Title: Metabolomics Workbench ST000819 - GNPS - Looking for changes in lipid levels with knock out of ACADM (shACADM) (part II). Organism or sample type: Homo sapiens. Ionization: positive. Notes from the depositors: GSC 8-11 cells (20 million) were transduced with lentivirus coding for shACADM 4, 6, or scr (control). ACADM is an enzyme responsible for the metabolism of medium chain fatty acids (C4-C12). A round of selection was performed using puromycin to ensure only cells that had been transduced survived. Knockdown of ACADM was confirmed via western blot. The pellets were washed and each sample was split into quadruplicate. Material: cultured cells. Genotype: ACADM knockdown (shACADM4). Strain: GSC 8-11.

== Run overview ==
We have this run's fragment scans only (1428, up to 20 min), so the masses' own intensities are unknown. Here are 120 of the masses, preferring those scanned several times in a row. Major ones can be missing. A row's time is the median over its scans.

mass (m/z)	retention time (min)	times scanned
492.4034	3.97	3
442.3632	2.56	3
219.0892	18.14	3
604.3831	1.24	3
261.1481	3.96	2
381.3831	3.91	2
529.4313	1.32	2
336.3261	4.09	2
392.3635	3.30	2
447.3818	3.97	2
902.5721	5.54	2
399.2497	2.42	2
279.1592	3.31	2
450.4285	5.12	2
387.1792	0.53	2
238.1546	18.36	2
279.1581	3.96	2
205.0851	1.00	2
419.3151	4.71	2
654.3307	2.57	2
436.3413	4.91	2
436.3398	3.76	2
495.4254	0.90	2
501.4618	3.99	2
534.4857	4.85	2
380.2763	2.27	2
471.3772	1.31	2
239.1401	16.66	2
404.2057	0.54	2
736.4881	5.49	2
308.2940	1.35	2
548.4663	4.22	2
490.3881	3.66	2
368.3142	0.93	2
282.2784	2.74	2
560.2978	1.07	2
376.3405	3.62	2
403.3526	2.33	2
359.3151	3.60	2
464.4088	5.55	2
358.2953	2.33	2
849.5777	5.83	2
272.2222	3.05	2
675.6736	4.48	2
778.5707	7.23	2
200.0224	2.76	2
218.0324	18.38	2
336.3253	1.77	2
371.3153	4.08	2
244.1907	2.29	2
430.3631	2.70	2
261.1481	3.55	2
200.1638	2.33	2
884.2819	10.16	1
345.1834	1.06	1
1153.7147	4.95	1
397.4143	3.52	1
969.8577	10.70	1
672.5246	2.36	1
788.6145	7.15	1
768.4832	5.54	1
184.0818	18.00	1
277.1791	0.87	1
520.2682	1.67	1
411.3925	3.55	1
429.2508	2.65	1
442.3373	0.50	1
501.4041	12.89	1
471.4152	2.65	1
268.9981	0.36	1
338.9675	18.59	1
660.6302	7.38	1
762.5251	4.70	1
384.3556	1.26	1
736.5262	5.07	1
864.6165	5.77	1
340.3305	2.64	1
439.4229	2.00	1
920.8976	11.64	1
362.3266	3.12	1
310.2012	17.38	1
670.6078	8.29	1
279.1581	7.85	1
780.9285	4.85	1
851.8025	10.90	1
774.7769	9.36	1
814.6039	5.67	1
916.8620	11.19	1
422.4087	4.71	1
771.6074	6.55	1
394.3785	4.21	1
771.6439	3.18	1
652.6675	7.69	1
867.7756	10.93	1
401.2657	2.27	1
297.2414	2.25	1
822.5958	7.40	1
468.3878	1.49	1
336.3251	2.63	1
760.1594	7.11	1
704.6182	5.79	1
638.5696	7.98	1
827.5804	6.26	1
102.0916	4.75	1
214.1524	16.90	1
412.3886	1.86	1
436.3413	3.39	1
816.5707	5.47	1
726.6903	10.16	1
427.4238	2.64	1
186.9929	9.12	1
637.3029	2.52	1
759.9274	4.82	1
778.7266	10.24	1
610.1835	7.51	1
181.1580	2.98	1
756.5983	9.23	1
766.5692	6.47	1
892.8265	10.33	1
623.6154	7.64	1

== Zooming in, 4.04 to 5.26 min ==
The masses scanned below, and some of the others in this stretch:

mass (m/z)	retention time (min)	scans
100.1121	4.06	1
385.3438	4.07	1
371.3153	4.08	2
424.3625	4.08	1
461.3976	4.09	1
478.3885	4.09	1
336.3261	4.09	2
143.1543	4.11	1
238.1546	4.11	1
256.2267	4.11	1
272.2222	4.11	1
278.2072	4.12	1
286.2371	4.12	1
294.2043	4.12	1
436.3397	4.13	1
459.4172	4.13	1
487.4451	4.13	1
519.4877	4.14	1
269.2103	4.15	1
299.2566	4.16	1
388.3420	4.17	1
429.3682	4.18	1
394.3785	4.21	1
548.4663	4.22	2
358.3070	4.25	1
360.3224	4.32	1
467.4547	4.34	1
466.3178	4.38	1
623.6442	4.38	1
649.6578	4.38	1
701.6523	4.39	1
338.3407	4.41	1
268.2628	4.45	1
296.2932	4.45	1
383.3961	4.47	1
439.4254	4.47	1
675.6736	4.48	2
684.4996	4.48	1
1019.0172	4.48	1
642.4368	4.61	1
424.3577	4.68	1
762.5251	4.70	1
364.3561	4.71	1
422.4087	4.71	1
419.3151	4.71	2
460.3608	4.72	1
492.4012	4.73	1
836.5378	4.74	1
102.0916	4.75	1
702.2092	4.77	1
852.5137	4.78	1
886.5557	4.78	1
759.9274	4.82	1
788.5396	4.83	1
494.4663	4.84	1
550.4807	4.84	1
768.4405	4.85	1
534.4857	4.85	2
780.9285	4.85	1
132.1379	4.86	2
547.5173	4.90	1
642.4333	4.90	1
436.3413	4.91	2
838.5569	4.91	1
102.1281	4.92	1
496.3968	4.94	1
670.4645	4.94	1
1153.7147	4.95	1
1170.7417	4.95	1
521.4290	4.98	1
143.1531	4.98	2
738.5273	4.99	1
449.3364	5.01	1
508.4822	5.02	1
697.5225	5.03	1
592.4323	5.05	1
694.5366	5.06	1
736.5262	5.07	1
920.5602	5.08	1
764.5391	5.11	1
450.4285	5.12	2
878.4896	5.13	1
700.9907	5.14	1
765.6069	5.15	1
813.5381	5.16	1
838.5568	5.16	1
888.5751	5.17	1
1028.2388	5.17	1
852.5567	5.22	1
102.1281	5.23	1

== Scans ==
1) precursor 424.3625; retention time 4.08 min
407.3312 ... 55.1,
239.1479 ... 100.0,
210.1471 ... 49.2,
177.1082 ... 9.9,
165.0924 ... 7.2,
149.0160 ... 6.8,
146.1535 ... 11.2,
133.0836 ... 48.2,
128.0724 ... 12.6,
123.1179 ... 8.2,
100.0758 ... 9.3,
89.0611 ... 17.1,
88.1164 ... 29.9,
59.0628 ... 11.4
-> Best ion formula, uncertain: C22H50NO6+.

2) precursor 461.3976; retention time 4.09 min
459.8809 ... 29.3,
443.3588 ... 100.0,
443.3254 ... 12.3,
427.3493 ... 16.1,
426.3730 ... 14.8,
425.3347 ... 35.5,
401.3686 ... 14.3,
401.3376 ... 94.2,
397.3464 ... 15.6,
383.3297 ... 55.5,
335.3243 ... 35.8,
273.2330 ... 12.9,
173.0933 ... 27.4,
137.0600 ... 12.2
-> Best ion formula, uncertain: C30H53O3+.

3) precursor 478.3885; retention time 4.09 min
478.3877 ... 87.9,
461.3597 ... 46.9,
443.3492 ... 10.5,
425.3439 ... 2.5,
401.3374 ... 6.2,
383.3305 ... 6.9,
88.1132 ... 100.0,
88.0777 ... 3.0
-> Best ion formula, uncertain: C29H52NO4+. Another ion of the same compound would help confirm this.

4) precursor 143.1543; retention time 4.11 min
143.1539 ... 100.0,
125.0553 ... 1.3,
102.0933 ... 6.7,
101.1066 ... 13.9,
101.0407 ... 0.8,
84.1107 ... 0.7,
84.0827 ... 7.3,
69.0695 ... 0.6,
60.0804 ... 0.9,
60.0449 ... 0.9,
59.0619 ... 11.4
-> C8H19N2+; most likely C8H18N2 as [M+H]+. No structure assigned.

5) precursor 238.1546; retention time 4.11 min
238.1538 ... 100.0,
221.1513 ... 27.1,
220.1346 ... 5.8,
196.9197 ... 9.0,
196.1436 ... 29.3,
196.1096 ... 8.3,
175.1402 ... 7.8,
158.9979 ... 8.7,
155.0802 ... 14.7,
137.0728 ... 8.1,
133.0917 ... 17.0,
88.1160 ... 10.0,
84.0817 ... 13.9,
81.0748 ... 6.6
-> Best ion formula, uncertain: C12H20N3O2+. Another ion of the same compound would help confirm this.

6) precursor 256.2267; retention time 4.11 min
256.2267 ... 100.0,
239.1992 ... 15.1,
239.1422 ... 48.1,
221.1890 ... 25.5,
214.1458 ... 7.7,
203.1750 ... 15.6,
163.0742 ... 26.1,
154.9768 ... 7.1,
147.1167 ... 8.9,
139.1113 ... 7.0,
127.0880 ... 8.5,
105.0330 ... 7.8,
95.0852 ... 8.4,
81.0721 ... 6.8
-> Best ion formula, uncertain: C15H30NO2+.

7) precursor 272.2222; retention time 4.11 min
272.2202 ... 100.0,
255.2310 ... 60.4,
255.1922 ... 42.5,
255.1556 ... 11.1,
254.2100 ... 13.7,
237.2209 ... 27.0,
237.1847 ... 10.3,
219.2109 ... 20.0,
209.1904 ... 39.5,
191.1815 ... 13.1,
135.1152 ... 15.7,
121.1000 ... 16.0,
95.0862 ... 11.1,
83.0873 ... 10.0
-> Best ion formula, uncertain: C15H30NO3+. Another ion of the same compound would help confirm this.

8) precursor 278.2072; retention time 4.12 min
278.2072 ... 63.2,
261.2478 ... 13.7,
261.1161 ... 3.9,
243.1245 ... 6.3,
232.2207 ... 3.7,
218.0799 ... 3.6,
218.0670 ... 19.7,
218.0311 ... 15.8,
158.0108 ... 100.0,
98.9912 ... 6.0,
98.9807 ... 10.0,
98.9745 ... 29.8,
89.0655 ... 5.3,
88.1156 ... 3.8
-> Best ion formula, uncertain: C15H29NNaO2+. Another ion of the same compound would help confirm this. Much of the strong signal is not assigned to this ion.

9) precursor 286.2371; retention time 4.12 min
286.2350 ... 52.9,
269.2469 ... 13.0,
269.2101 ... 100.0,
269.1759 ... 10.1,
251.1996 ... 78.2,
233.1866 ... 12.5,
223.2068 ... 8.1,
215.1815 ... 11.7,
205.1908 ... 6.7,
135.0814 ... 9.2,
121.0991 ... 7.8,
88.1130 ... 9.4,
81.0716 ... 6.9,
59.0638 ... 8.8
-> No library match. Tentative formulas, best first: C16H32NO3+ 0.91. The first would be C16H31NO3 as [M+H]+. If C16H32NO3+: fragment formulas: 269.2101 C16H29O3+, 251.1996 C16H27O2+, 223.2068 C15H27O+, 88.1130 C5H14N+. Mass differences fit NH3 to 269.2101, H2O + NH3 to 251.1996.

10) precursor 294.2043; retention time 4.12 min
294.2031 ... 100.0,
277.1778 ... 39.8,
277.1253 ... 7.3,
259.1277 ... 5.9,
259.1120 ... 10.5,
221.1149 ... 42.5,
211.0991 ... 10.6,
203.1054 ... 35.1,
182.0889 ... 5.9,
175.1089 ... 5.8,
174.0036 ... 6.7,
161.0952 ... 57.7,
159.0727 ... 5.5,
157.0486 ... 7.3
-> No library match. No confident formula. Mass differences fit NH3 to 277.1778.

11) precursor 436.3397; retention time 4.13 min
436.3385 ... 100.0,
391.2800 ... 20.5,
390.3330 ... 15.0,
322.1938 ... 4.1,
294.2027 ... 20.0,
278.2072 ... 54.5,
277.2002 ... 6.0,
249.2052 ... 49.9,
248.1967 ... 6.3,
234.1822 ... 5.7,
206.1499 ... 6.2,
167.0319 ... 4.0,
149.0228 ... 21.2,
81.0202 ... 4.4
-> Composition C26H46NO4+; not identified further. This scan alone may not settle the call.

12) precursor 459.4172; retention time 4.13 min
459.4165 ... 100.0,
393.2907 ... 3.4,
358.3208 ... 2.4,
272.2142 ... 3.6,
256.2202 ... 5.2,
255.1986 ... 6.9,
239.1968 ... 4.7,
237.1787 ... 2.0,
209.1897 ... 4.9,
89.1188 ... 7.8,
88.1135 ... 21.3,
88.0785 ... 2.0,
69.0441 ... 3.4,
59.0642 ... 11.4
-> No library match. No confident formula. By mass alone: 69.0441 C3H5N2+.

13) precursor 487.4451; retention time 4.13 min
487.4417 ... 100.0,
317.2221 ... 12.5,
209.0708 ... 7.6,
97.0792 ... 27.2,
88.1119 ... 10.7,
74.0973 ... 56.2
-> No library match. No confident formula. By mass alone: 88.1119 C5H14N+, 74.0973 C4H12N+.

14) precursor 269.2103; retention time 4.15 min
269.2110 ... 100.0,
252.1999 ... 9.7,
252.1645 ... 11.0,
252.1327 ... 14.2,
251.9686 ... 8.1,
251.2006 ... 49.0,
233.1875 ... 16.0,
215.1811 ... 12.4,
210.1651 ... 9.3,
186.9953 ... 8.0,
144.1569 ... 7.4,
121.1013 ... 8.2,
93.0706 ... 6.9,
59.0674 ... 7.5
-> Composition C16H29O3+; not identified further.

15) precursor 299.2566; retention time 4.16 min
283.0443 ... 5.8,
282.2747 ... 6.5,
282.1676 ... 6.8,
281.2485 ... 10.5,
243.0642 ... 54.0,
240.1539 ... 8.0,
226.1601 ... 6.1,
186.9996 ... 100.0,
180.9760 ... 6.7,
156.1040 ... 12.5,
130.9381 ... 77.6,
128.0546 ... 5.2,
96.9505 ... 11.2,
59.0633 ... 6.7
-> Best ion formula, uncertain: C18H35O3+. This spectrum alone may not be enough to confirm it. Much of the strong signal is not assigned to this ion.

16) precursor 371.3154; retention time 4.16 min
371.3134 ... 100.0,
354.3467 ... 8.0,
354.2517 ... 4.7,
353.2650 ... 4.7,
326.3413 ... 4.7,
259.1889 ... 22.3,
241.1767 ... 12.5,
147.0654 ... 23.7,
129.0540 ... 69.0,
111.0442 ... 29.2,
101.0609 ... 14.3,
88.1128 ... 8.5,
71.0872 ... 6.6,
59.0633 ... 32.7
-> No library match. No confident formula. By mass alone: 88.1128 C5H14N+.

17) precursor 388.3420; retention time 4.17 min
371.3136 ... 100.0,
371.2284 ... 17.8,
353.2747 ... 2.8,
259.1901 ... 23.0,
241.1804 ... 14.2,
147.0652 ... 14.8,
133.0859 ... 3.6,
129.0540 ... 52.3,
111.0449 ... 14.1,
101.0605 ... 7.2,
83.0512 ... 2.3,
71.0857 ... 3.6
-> Likely Di(2-ethylhexyl) adipate, CCCCC(CC)COC(=O)CCCCC(=O)OCC(CC)CCCC (C22H42O4, [M+NH4]+). Estimated probability 0.84.
Peak assignments: 101.0605 C5H9O2+; 111.0449 C6H7O2+; 129.0540 C6H9O3+; 147.0652 C6H11O4+; 259.1901 C14H27O4+; 371.3136 C22H43O4+ loss of NH3
Candidates for C22H42O4 [M+NH4]+, with the chance of each: Di(2-ethylhexyl) adipate, CCCCC(CC)COC(=O)CCCCC(=O)OCC(CC)CCCC 0.84; Dioctyl adipate, CCCCCCCCOC(=O)CCCCC(=O)OCCCCCCCC 0.07; other 0.09

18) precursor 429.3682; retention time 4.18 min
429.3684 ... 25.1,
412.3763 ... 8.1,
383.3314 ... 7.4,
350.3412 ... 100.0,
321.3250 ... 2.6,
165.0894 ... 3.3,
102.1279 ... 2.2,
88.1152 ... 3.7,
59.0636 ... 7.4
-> Best ion formula, uncertain: C29H49O2+. This scan alone may not settle the call.

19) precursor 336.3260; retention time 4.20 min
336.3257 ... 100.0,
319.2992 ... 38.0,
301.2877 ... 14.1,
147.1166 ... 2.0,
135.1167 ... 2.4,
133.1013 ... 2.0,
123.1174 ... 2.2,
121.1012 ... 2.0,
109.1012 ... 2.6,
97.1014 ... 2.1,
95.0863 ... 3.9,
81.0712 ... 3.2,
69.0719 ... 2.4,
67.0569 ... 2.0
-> Composition C22H42NO+; not identified further. Estimated probability 1.00.
Peak assignments: 95.0863 C7H11+; 97.1014 C7H13+; 109.1012 C8H13+; 121.1012 C9H13+; 123.1174 C9H15+; 133.1013 C10H13+; 135.1167 C10H15+; 147.1166 C11H15+; 301.2877 C22H37+ loss of H2O + NH3; 319.2992 C22H39O+ loss of NH3; 336.3257 C22H42NO+ (precursor)

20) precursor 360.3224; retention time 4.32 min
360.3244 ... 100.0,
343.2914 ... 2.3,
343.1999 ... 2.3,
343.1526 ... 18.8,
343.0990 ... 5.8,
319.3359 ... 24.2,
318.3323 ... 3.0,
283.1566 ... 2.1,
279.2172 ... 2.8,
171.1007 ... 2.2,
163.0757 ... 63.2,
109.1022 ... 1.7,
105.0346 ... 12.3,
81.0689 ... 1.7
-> Composition C22H43NNaO+; not identified further. Another ion of the same compound would help confirm this.

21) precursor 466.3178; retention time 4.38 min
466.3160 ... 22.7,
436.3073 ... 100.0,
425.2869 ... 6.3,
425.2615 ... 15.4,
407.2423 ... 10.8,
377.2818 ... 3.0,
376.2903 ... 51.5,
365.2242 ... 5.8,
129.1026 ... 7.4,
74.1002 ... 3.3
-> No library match. No confident formula. Mass differences fit CH2O to 436.3073. By mass alone: 129.1026 C6H13N2O+.

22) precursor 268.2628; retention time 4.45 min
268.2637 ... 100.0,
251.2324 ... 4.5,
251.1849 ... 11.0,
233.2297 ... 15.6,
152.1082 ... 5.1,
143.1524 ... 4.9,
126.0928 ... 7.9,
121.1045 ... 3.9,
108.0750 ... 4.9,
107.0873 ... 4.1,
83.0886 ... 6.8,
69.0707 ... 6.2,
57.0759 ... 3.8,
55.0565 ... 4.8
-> Best ion formula, uncertain: C17H34NO+.

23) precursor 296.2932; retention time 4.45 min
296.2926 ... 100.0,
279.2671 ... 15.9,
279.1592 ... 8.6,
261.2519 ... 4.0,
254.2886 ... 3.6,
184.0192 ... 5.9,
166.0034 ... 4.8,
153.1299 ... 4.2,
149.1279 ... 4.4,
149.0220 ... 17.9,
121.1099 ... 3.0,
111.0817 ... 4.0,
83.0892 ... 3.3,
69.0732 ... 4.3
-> Best ion formula, uncertain: C19H38NO+.

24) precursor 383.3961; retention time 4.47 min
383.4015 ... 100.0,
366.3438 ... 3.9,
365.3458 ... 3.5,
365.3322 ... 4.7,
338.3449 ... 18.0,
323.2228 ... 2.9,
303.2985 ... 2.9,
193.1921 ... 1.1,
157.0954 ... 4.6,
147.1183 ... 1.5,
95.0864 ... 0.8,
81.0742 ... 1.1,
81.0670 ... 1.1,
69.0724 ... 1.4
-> Best ion formula, uncertain: C24H51N2O+. This scan alone may not settle the call.

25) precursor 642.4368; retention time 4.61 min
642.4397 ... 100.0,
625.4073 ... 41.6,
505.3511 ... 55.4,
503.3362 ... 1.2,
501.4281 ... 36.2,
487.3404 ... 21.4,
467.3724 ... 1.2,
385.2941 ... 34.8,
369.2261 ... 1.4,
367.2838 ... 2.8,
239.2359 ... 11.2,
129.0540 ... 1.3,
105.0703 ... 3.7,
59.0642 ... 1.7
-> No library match. Tentative formulas, best first: C38H60NO7+ 0.38. By mass alone: 105.0703 C8H9+.

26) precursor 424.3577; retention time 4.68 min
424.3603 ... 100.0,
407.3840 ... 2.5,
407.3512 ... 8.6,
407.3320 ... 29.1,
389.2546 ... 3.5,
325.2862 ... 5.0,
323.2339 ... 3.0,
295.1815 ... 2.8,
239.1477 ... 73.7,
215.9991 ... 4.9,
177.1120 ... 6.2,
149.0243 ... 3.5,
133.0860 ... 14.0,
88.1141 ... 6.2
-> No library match. Tentative formulas, best first: C26H50NOS+ 0.32. Mass differences fit NH3 to 407.3320.

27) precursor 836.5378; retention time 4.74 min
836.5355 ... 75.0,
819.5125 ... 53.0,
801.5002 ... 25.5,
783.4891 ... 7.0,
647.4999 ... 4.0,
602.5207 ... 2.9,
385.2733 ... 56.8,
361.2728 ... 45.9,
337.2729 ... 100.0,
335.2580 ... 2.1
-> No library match. No confident formula. Mass differences fit NH3 to 819.5125, H2O + NH3 to 801.5002.

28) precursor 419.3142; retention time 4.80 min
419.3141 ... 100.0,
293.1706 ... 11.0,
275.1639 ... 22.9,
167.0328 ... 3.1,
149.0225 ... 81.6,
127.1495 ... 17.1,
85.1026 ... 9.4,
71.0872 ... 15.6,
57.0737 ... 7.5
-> Best ion formula, uncertain: C26H43O4+. Another ion of the same compound would help confirm this. Estimated probability 0.74.
Peak assignments: 149.0225 C8H5O3+; 275.1639 C17H23O3+; 419.3141 C26H43O4+ (precursor)

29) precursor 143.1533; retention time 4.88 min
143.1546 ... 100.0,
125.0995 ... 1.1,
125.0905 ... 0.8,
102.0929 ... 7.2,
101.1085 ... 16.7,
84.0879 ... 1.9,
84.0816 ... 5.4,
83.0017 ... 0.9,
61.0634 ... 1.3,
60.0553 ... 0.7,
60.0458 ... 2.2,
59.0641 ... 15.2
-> Best ion formula, uncertain: C8H19N2+. This spectrum alone may not be enough to confirm it.

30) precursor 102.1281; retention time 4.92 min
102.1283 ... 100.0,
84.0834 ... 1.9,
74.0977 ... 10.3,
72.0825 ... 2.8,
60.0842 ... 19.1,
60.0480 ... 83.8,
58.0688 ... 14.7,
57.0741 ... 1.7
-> Best ion formula, uncertain: C6H16N+. Possibly formed in the source. Much of the strong signal is not assigned to this ion.

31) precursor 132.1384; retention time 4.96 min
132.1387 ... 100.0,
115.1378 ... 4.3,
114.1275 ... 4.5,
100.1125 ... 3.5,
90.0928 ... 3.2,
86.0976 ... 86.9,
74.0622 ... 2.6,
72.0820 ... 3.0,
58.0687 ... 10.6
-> Best ion formula, uncertain: C7H18NO+. This scan alone may not settle the call.

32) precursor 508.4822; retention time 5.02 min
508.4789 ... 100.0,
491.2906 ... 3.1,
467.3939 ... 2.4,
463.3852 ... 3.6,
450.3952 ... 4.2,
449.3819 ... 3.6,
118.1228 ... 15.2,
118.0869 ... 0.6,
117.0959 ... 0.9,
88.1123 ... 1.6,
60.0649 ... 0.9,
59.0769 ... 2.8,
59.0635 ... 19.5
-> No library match. No confident formula. By mass alone: 118.1228 C6H16NO+, 88.1123 C5H14N+.

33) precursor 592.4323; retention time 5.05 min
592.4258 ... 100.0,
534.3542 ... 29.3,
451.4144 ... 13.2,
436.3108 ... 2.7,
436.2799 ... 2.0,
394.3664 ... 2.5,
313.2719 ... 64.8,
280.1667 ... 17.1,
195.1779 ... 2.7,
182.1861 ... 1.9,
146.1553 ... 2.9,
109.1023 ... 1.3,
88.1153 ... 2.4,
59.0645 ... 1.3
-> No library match. Tentative formulas, best first: C31H63NO7P+ 0.69; C38H58NO4+ 0.17. The first would be C31H62NO7P as [M+H]+. If C31H63NO7P+: fragment formulas: 534.3542 C27H53NO7P+, 451.4144 C29H55O3+, 313.2719 C19H37O3+, 280.1667 C12H27NO4P+. Mass differences fit C2H8NO4P to 451.4144.

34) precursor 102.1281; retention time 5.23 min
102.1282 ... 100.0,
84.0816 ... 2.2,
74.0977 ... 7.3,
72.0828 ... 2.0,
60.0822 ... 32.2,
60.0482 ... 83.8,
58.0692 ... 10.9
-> Best ion formula, uncertain: C6H16N+.

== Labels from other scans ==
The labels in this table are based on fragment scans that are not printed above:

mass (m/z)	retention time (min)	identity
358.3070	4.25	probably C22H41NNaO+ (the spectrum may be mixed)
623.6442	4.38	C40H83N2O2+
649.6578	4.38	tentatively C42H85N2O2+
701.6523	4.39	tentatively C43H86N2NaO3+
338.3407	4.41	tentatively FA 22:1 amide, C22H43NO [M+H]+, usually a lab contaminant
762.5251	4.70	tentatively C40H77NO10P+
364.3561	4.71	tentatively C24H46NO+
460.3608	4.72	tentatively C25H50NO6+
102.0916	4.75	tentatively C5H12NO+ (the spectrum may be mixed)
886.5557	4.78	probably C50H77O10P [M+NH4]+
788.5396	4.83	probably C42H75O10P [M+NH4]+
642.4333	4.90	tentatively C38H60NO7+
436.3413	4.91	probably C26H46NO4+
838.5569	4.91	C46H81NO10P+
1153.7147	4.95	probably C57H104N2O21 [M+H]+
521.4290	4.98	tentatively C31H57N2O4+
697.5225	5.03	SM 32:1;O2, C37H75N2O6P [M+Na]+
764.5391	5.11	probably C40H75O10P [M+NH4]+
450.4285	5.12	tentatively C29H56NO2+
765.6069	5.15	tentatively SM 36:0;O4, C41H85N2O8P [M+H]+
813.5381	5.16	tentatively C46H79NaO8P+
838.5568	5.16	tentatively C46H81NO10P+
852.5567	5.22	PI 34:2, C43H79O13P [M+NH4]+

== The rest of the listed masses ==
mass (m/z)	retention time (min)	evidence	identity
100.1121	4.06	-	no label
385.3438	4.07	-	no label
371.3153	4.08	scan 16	no label
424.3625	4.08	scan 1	tentatively C22H50NO6+
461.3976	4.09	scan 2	tentatively C30H53O3+
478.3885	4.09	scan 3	tentatively C29H52NO4+
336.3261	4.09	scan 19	C22H42NO+
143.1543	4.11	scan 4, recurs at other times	probably C8H18N2 [M+H]+ (perhaps background, or a peak's tail)
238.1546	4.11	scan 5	tentatively C12H20N3O2+
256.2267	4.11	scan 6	tentatively C15H30NO2+
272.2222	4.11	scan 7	tentatively C15H30NO3+
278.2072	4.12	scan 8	tentatively C15H29NNaO2+ (the spectrum may be mixed)
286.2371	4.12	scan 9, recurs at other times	no label (perhaps background, or a peak's tail)
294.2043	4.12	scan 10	no label
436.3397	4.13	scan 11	probably C26H46NO4+
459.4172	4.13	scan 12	no label
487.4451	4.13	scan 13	no label
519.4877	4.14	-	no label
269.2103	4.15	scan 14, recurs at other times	probably C16H29O3+ (perhaps background, or a peak's tail)
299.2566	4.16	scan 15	tentatively C18H35O3+ (the spectrum may be mixed)
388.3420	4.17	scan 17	likely Di(2-ethylhexyl) adipate, C22H42O4 [M+NH4]+, usually a lab contaminant
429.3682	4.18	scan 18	tentatively C29H49O2+
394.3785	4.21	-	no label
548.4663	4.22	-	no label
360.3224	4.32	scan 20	probably C22H43NNaO+
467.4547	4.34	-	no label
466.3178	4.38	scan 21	no label
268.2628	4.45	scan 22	tentatively C17H34NO+
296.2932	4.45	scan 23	tentatively C19H38NO+
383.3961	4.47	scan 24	tentatively C24H51N2O+
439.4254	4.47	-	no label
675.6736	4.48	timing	probably [2M+H]+ of the molecule that gives 338.3407 (tentatively FA 22:1 amide), usually a lab contaminant
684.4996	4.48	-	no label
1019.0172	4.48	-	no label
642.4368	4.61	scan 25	no label
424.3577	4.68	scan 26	no label
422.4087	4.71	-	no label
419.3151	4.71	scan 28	tentatively C26H43O4+
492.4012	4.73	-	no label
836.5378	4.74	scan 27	no label
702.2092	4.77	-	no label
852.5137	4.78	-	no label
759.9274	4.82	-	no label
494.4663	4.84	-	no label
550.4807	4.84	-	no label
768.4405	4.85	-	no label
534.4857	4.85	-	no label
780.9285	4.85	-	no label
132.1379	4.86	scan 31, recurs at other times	tentatively C7H18NO+ (perhaps background, or a peak's tail)
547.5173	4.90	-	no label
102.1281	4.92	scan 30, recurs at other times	tentatively C6H16N+ (the spectrum may be mixed) (perhaps background, or a peak's tail)
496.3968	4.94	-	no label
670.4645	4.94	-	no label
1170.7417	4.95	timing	probably [M+NH4]+ of the molecule that gives 1153.7147 (C57H104N2O21)
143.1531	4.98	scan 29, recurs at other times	tentatively C8H19N2+ (perhaps background, or a peak's tail)
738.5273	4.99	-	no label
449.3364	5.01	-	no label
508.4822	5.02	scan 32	no label
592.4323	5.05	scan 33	no label
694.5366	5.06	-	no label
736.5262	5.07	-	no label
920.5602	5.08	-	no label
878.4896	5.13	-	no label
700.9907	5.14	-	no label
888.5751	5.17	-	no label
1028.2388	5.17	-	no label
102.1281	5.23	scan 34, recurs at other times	tentatively C6H16N+ (perhaps background, or a peak's tail)

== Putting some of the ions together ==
- At 4.41 min, 2 masses probably come from one molecule, tentatively FA 22:1 amide (C22H43NO), usually a lab contaminant: 338.3407 [M+H]+ and 675.6736 [2M+H]+.
- At 4.95 min, 2 masses probably come from one molecule, C57H104N2O21: 1153.7147 [M+H]+ and 1170.7417 [M+NH4]+.